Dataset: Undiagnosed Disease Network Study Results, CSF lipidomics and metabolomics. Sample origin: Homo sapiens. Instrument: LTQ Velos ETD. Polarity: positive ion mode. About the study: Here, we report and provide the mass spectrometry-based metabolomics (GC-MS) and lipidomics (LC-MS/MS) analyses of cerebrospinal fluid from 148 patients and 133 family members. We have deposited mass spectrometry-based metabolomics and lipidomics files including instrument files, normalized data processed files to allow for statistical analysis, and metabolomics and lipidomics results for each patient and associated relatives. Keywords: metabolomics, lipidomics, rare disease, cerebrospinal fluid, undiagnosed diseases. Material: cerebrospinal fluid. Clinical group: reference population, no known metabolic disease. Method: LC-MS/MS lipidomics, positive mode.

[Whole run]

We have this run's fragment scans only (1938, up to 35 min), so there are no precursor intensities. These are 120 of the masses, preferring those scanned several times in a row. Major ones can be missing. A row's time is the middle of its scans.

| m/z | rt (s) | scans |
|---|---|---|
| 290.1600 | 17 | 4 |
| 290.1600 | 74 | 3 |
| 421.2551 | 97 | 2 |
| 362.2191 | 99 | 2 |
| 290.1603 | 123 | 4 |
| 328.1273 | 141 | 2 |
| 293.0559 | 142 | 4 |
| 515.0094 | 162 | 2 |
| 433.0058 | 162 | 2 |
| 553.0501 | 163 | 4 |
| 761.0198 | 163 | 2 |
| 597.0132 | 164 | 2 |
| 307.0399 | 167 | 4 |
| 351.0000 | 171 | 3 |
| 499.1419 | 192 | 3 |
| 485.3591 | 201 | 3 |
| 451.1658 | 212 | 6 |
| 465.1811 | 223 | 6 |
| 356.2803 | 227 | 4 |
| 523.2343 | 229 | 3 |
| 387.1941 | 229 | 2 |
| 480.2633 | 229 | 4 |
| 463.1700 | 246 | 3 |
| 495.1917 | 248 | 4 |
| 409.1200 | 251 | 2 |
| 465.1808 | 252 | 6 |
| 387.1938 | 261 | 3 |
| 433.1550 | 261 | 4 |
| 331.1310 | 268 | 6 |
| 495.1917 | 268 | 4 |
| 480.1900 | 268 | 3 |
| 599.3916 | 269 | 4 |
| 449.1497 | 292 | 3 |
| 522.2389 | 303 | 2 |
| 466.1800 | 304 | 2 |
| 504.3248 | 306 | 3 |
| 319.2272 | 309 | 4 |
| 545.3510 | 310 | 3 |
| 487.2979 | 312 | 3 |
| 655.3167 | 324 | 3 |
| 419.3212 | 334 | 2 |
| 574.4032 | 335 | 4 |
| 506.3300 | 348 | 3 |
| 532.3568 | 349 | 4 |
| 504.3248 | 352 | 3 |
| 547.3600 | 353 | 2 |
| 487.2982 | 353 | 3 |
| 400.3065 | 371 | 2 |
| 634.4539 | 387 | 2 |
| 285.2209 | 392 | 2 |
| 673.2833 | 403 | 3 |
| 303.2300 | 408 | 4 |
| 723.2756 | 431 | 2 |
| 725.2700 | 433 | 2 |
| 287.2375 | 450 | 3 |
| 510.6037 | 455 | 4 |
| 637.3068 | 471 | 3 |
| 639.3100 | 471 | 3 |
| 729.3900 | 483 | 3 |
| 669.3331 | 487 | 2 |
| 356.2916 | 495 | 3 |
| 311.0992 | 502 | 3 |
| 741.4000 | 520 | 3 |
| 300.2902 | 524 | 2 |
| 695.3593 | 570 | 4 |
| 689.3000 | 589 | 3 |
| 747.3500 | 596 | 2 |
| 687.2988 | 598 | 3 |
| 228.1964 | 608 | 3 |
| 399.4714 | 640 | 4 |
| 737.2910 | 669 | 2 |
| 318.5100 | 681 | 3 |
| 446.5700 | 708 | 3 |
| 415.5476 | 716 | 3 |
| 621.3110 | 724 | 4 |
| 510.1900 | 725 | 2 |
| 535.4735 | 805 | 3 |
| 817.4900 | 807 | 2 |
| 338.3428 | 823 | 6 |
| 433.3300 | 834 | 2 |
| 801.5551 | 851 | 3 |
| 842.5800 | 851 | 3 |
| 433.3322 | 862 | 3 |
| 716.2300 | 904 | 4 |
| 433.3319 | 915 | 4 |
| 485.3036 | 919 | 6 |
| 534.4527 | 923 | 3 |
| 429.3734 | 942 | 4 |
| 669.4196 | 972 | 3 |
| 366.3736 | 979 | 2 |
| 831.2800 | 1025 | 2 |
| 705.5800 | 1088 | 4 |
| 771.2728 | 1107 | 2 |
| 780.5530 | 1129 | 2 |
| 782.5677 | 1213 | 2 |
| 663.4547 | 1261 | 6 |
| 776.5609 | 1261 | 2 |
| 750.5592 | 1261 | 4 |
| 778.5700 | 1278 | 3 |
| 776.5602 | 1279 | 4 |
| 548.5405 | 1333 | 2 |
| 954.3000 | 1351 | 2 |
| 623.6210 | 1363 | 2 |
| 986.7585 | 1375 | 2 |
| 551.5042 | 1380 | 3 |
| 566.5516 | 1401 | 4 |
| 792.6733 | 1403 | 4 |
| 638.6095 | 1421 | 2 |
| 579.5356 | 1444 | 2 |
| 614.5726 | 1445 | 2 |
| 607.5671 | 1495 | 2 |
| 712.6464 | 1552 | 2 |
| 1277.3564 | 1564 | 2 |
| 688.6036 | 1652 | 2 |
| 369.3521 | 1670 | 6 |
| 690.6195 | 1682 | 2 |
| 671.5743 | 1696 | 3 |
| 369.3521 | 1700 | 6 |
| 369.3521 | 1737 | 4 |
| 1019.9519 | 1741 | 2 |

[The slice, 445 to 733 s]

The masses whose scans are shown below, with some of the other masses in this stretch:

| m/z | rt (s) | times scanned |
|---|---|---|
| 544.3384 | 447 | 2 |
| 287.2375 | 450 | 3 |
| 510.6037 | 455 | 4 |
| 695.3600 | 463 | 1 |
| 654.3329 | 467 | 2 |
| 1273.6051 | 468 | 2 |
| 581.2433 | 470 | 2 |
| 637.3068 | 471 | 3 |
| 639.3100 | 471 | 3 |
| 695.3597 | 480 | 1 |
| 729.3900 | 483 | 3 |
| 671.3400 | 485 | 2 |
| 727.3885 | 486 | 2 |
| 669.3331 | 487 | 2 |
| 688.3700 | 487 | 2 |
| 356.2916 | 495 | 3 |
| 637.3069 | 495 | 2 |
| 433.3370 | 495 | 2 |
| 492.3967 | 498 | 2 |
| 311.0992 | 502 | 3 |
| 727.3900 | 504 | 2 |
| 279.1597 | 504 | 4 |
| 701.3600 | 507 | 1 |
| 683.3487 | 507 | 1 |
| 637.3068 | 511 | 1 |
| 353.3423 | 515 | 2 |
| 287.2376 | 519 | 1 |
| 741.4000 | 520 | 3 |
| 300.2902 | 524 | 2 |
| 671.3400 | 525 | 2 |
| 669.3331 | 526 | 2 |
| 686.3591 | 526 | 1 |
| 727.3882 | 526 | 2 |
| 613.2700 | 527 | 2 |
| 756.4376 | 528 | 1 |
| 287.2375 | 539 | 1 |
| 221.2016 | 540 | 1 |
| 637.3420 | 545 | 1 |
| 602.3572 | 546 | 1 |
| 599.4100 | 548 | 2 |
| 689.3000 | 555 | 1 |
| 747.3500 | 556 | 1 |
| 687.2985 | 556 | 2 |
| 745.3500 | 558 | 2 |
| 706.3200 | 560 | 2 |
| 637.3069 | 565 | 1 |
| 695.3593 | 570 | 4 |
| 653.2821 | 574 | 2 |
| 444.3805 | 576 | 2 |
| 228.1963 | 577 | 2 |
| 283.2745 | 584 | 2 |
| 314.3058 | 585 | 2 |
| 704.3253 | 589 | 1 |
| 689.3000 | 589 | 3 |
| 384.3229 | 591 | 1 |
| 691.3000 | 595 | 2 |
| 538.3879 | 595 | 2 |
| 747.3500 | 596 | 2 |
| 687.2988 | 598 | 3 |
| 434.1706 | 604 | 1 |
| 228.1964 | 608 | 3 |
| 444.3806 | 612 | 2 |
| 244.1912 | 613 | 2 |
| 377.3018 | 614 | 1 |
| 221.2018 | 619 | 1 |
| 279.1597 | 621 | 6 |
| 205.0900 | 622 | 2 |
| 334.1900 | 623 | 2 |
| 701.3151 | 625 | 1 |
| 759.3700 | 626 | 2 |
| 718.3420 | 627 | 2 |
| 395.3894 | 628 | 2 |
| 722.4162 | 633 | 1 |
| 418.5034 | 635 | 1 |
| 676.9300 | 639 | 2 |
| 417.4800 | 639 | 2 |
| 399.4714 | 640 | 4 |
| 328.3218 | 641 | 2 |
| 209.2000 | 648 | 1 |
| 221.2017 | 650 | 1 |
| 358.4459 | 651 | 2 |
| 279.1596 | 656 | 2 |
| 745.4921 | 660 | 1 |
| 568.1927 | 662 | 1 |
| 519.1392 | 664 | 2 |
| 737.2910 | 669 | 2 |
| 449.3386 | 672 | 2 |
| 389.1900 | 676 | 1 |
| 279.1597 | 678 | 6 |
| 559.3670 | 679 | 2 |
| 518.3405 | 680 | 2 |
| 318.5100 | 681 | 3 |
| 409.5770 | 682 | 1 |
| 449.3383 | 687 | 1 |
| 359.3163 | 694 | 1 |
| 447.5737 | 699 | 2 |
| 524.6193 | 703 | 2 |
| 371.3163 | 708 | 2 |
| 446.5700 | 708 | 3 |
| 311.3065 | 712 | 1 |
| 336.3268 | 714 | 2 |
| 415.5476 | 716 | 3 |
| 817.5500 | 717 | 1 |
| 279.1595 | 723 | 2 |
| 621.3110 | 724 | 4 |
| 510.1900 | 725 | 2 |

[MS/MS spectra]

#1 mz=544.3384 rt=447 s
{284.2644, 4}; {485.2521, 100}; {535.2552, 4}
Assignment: Composition C26H52NNaO7P+; not identified further. A better scan would help confirm this.

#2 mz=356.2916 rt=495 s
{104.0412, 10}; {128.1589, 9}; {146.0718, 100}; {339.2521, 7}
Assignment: C19H38N3O3+; most likely C19H37N3O3 as [M+H]+. No structure assigned. A better scan would help confirm this.
Ranked candidates for C19H37N3O3 [M+H]+:
CCCCCCCCCCCCCC(=O)NC(=N)N(C)CC(=O)OC (in silico), p=0.13
none of these, p=0.87
Peaks:
146.0718: C8H8N3+

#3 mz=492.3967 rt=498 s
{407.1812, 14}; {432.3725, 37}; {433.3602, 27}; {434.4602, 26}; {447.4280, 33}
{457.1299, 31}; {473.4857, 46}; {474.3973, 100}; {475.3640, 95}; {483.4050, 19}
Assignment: Unassigned.

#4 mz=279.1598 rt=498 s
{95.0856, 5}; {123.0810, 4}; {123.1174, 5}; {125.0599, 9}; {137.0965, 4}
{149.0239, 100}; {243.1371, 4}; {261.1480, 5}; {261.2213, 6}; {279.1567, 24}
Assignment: C16H23O4+; most likely C16H22O4 as [M+H]+. No structure assigned.
Ranked candidates for C16H22O4 [M+H]+:
Dibutyl phthalate, CCCCOC(=O)c1ccccc1C(=O)OCCCC, p=0.16
none of these, p=0.84
Peaks:
95.0856: C7H11+
123.1174: C9H15+
125.0599: C7H9O2+
137.0965: C9H13O+
149.0239: C8H5O3+
261.1480: C16H21O3+
279.1567: precursor

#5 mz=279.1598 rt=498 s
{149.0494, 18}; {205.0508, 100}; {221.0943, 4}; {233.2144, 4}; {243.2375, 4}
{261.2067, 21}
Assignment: Composition C16H23O4+; not identified further. A better scan would help confirm this. Some main peaks are unassigned, so the spectrum may be mixed.

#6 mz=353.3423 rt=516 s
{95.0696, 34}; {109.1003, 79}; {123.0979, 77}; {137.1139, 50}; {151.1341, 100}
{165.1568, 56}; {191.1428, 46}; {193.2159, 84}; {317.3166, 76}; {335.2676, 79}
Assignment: Composition C23H45O2+; not identified further. A better scan would help confirm this. Some main peaks are unassigned, so the spectrum may be mixed.

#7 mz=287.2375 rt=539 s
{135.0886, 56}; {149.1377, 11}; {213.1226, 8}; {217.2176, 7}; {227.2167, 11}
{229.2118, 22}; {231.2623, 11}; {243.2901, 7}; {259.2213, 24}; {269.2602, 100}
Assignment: Composition C20H31O+; not identified further. A better scan would help confirm this.

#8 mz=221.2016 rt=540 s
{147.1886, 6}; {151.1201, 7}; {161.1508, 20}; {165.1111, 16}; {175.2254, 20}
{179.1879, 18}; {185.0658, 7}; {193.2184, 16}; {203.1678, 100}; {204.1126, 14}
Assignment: Tentative composition C14H25N2+.

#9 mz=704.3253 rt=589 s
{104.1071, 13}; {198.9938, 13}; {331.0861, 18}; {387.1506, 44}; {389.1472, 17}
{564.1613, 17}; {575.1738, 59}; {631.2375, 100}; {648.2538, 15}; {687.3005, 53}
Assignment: Formula candidates: C31H50N3O15+, score 0.46. Mass differences fit NH3 to 687.3005. Small ions: 104.1071 C5H14NO+.

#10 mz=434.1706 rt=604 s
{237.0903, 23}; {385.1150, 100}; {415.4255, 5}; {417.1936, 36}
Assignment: Tentative composition C22H26F2N3O2S+. A better scan would help confirm this.

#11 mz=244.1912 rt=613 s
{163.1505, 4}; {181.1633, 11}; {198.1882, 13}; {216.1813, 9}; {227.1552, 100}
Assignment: Tentative composition C13H26NO3+. A better scan would help confirm this. Some main peaks are unassigned, so the spectrum may be mixed.

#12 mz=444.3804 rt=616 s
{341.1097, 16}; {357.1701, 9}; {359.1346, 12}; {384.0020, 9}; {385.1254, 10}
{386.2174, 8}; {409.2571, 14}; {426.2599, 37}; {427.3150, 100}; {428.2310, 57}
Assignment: Reads as siloxane background ion. A better scan would help confirm this.

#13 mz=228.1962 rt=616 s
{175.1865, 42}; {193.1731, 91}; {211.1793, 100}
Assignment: Composition C13H26NO2+; not identified further. A better scan would help confirm this. Some main peaks are unassigned, so the spectrum may be mixed.

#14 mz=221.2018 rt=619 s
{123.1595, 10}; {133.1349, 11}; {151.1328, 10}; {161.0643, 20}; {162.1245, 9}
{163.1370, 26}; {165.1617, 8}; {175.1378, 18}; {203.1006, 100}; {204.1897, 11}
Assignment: Tentative composition C14H25N2+. A better scan would help confirm this.

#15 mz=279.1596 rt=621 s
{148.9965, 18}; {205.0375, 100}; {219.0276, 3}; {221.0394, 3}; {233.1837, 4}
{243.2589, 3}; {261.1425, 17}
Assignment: Composition C16H23O4+; not identified further. A better scan would help confirm this. Some main peaks are unassigned, so the spectrum may be mixed.

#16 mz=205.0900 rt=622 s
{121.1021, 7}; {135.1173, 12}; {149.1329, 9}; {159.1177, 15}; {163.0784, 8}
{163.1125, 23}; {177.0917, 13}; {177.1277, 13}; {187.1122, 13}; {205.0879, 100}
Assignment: Mass differences fit C2H2O to 163.0784.

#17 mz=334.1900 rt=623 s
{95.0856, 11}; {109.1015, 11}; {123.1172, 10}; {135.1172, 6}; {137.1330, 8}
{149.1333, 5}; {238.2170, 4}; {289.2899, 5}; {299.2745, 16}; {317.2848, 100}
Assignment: Small ions: 137.1330 C10H17+, 135.1172 C10H15+, 123.1172 C9H15+, 109.1015 C8H13+, 95.0856 C7H11+.

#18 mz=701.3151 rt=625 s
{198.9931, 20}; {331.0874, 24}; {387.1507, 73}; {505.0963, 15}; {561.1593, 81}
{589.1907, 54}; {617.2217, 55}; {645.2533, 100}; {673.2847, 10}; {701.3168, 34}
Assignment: Formula candidates: C35H50NaO13+, score 0.57. If right, neutral C35H50O13, [M+Na]+. Assuming C35H50NaO13+: peaks explained: 673.2847 C33H46NaO13+, 645.2533 C31H42NaO13+, 617.2217 C29H38NaO13+, 589.1907 C27H34NaO13+, 561.1593 C25H30NaO13+, 505.0963 C21H22NaO13+, 387.1507 C14H27O12+, 331.0874 C10H19O12+. Mass differences fit C2H4 to 673.2847, C4H8 to 645.2533.

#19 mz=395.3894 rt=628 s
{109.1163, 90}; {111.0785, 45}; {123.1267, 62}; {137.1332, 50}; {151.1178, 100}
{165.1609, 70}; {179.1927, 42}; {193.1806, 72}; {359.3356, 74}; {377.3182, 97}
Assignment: Composition C26H51O2+; not identified further. A better scan would help confirm this. Some main peaks are unassigned, so the spectrum may be mixed.

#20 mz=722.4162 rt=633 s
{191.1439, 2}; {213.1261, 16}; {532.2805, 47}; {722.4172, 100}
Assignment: [M+Na]+ of C42H57N3O6; best candidate, uncertain: Antioxidant TH-1790, Cc1cc(C(C)(C)C)c(O)c(C)c1Cn1c(=O)n(Cc2c(C)cc(C(C)(C)C)c(O)c2C)c(=O)n(Cc2c(C)cc(C(C)(C)C)c(O)c2C)c1=O. Class: Benzene and substituted derivatives.
Ranked candidates for C42H57N3O6 [M+Na]+:
Antioxidant TH-1790, Cc1cc(C(C)(C)C)c(O)c(C)c1Cn1c(=O)n(Cc2c(C)cc(C(C)(C)C)c(O)c2C)c(=O)n(Cc2c(C)cc(C(C)(C)C)c(O)c2C)c1=O, p=0.57
CCc1cc(Cn2c(=O)n(Cc3cc(CC)c(O)c(C(C)(C)C)c3)c(=O)n(Cc3cc(CC)c(O)c(C(C)(C)C)c3)c2=O)cc(C(C)(C)C)c1O, p=0.04
CC(C)c1cc(Cn2c(=O)n(Cc3cc(C(C)C)c(O)c(C(C)C)c3)c(=O)n(Cc3cc(C(C)C)c(O)c(C(C)C)c3)c2=O)cc(C(C)C)c1O, p=0.04
none of these, p=0.35
Peaks:
191.1439: C13H19O+
213.1261: C13H18NaO+
722.4172: precursor

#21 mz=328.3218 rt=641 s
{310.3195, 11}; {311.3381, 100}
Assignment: Composition C20H42NO2+; not identified further. Some main peaks are unassigned, so the spectrum may be mixed.

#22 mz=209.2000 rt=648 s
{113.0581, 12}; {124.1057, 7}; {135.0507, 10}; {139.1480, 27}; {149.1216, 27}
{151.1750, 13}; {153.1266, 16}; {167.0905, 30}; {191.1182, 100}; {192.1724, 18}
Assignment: Mass differences fit NH3 to 192.1724. Small ions: 139.1480 C10H19+.

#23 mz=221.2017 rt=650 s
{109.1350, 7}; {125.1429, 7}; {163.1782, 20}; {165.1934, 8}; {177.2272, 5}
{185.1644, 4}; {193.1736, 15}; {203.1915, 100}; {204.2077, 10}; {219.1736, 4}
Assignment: Tentative composition C14H25N2+. A better scan would help confirm this.

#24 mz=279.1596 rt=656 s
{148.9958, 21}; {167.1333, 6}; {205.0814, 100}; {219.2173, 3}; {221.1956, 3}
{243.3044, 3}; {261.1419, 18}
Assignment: Tentative composition C16H23O4+. Some main peaks are unassigned, so the spectrum may be mixed.

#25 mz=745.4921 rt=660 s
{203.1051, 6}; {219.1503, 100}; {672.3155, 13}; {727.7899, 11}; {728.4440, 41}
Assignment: C44H65N4O6+; most likely C44H61N3O6 as [M+NH4]+. No structure assigned. This ion alone may not settle the call.
Peaks:
219.1503: C13H19N2O+

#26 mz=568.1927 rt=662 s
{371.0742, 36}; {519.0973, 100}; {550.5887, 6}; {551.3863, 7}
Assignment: Reads as siloxane background ion. A better scan would help confirm this.

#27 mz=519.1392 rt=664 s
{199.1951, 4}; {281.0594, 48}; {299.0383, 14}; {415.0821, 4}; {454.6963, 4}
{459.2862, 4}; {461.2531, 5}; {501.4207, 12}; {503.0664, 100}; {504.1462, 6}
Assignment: Reads as siloxane background ion. A better scan would help confirm this.

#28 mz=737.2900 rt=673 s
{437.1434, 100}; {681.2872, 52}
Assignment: Formula candidates: C33H50KN2O14+, score 0.20.

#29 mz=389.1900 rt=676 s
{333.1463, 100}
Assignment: Tentative composition C21H29N2O3S+. A better scan would help confirm this. Some main peaks are unassigned, so the spectrum may be mixed.

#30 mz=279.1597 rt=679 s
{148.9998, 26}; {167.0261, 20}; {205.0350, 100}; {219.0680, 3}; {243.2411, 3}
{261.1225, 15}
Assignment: Composition C16H23O4+; not identified further. A better scan would help confirm this. Some main peaks are unassigned, so the spectrum may be mixed.

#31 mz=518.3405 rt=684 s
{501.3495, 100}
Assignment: Tentative composition C30H49NO4P+. This ion alone may not settle the call. Some main peaks are unassigned, so the spectrum may be mixed.

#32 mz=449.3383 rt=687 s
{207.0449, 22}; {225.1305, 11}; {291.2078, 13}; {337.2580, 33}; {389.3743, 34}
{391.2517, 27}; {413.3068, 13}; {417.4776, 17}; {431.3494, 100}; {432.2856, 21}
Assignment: Tentative composition C26H45N2O4+. A better scan would help confirm this.

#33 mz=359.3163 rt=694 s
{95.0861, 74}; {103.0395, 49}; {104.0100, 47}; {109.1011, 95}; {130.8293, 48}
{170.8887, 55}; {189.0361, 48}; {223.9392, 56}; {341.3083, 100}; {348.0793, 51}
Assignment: C21H43O4+; most likely C21H42O4 as [M+H]+. No structure assigned.

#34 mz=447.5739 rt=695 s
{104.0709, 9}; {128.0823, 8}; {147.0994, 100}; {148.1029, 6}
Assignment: Small ions: 128.0823 C5H10N3O+, 104.0709 C4H10NO2+.

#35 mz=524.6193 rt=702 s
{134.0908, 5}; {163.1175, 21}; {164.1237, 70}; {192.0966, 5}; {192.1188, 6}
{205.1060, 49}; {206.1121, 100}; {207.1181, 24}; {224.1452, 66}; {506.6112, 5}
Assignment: Reads as inorganic or metal-containing ion. A better scan would help confirm this.

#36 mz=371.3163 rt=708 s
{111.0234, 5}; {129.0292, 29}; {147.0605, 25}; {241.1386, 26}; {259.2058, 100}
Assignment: Composition C22H43O4+; not identified further. A better scan would help confirm this. Some main peaks are unassigned, so the spectrum may be mixed.

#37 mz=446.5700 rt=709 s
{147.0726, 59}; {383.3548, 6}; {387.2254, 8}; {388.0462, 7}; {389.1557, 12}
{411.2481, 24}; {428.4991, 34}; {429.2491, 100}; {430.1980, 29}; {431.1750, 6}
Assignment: Reads as siloxane background ion. A better scan would help confirm this.

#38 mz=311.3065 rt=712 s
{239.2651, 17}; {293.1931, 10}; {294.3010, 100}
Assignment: Composition C19H39N2O+; not identified further. A better scan would help confirm this.

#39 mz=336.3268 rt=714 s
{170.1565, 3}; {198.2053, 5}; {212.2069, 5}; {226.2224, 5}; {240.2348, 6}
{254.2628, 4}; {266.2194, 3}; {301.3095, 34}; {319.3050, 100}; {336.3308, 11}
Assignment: Composition C22H42NO+; not identified further. A better scan would help confirm this.

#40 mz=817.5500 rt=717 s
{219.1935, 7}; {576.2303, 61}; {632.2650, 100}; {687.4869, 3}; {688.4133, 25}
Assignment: Tentative composition C48H73N4O7+. A better scan would help confirm this. Some main peaks are unassigned, so the spectrum may be mixed.

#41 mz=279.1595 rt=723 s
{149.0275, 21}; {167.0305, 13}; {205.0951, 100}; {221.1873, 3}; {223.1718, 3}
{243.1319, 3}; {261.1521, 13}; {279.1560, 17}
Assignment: Composition C16H23O4+; not identified further. A better scan would help confirm this. Some main peaks are unassigned, so the spectrum may be mixed.

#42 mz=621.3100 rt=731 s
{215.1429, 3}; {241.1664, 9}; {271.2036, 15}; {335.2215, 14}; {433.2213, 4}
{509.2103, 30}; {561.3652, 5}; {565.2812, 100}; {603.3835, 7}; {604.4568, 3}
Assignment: Composition C33H51O7P2+; not identified further. A better scan would help confirm this.

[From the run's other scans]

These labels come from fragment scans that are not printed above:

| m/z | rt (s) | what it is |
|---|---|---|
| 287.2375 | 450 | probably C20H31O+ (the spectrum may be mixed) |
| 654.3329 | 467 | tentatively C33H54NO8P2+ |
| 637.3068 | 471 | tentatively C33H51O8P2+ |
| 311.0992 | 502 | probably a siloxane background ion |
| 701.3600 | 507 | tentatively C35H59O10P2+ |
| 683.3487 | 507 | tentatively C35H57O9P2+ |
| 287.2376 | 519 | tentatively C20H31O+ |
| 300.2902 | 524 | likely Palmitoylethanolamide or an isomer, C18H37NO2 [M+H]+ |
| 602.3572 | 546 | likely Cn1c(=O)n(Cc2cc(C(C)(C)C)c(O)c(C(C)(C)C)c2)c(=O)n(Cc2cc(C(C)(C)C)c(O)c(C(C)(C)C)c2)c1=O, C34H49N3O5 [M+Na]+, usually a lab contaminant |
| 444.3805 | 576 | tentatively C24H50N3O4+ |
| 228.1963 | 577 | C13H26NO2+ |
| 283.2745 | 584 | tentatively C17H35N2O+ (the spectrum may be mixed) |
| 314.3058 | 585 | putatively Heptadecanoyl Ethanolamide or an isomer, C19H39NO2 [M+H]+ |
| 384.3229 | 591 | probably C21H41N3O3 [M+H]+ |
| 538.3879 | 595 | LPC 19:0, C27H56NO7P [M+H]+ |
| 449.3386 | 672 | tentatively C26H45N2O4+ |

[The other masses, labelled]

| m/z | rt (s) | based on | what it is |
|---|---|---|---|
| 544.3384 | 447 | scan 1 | probably C26H52NNaO7P+ |
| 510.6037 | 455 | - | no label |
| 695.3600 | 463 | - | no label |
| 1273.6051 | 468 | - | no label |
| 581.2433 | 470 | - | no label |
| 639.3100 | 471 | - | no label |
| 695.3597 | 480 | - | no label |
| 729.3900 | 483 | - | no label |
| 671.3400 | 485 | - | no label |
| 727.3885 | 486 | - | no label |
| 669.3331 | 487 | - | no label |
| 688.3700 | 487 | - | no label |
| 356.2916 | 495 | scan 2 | probably C19H37N3O3 [M+H]+ |
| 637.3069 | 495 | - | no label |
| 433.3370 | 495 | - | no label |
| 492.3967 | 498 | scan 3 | no label |
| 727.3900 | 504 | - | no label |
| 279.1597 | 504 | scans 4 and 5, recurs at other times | probably C16H22O4 [M+H]+ (perhaps background, or a peak's tail) |
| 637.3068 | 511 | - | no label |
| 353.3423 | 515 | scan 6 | probably C23H45O2+ (the spectrum may be mixed) |
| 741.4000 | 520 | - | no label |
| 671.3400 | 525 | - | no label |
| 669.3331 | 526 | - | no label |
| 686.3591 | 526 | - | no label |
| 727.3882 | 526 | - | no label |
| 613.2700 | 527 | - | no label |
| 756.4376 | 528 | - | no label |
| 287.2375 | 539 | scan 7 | probably C20H31O+ |
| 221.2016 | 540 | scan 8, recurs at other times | tentatively C14H25N2+ (perhaps background, or a peak's tail) |
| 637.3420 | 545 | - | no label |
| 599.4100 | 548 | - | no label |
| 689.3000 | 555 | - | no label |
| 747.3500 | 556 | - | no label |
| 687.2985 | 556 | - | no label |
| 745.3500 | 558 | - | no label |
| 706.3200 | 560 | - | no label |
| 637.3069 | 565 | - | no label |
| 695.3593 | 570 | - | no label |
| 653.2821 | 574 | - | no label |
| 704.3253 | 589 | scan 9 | no label |
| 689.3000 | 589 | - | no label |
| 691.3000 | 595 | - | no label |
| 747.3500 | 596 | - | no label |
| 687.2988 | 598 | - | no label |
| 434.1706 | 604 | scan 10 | tentatively C22H26F2N3O2S+ |
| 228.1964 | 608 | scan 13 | probably C13H26NO2+ (the spectrum may be mixed) |
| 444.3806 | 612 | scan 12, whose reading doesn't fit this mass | no label |
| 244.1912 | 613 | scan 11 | tentatively C13H26NO3+ (the spectrum may be mixed) |
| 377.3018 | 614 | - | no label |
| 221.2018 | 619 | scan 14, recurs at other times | tentatively C14H25N2+ (perhaps background, or a peak's tail) |
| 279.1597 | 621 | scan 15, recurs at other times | probably C16H23O4+ (the spectrum may be mixed) (perhaps background, or a peak's tail) |
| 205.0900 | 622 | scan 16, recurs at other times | no label (perhaps background, or a peak's tail) |
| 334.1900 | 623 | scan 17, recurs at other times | no label (perhaps background, or a peak's tail) |
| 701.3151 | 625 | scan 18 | no label |
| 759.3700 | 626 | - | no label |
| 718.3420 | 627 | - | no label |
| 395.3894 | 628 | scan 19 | probably C26H51O2+ (the spectrum may be mixed) |
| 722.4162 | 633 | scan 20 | tentatively Antioxidant TH-1790, C42H57N3O6 [M+Na]+, usually a lab contaminant |
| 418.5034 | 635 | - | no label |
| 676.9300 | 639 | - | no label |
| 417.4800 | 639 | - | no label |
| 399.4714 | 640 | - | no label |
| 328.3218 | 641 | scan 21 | probably C20H42NO2+ (the spectrum may be mixed) |
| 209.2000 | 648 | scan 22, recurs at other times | no label (perhaps background, or a peak's tail) |
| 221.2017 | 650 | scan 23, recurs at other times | tentatively C14H25N2+ (perhaps background, or a peak's tail) |
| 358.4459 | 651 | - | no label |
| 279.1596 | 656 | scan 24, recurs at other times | tentatively C16H23O4+ (the spectrum may be mixed) (perhaps background, or a peak's tail) |
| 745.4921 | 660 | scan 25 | probably C44H61N3O6 [M+NH4]+ |
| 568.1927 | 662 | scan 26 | probably a siloxane background ion |
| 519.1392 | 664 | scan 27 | probably a siloxane background ion |
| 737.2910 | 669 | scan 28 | no label |
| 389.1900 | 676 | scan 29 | tentatively C21H29N2O3S+ (the spectrum may be mixed) |
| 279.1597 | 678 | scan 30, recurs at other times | probably C16H23O4+ (the spectrum may be mixed) (perhaps background, or a peak's tail) |
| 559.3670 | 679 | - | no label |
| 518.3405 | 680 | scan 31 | tentatively C30H49NO4P+ (the spectrum may be mixed) |
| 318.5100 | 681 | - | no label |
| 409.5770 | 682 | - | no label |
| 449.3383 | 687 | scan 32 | tentatively C26H45N2O4+ |
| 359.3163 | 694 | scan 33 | probably C21H42O4 [M+H]+ |
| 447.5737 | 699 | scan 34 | no label |
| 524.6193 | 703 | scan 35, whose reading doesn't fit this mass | no label |
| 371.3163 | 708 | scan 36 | probably C22H43O4+ (the spectrum may be mixed) |
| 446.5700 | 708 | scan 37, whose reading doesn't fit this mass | no label |
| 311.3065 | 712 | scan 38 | probably C19H39N2O+ |
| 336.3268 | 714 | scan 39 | probably C22H42NO+ |
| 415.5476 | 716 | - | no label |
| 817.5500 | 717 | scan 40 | tentatively C48H73N4O7+ (the spectrum may be mixed) |
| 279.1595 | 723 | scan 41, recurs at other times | probably C16H23O4+ (the spectrum may be mixed) (perhaps background, or a peak's tail) |
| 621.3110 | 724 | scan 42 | probably C33H51O7P2+ |
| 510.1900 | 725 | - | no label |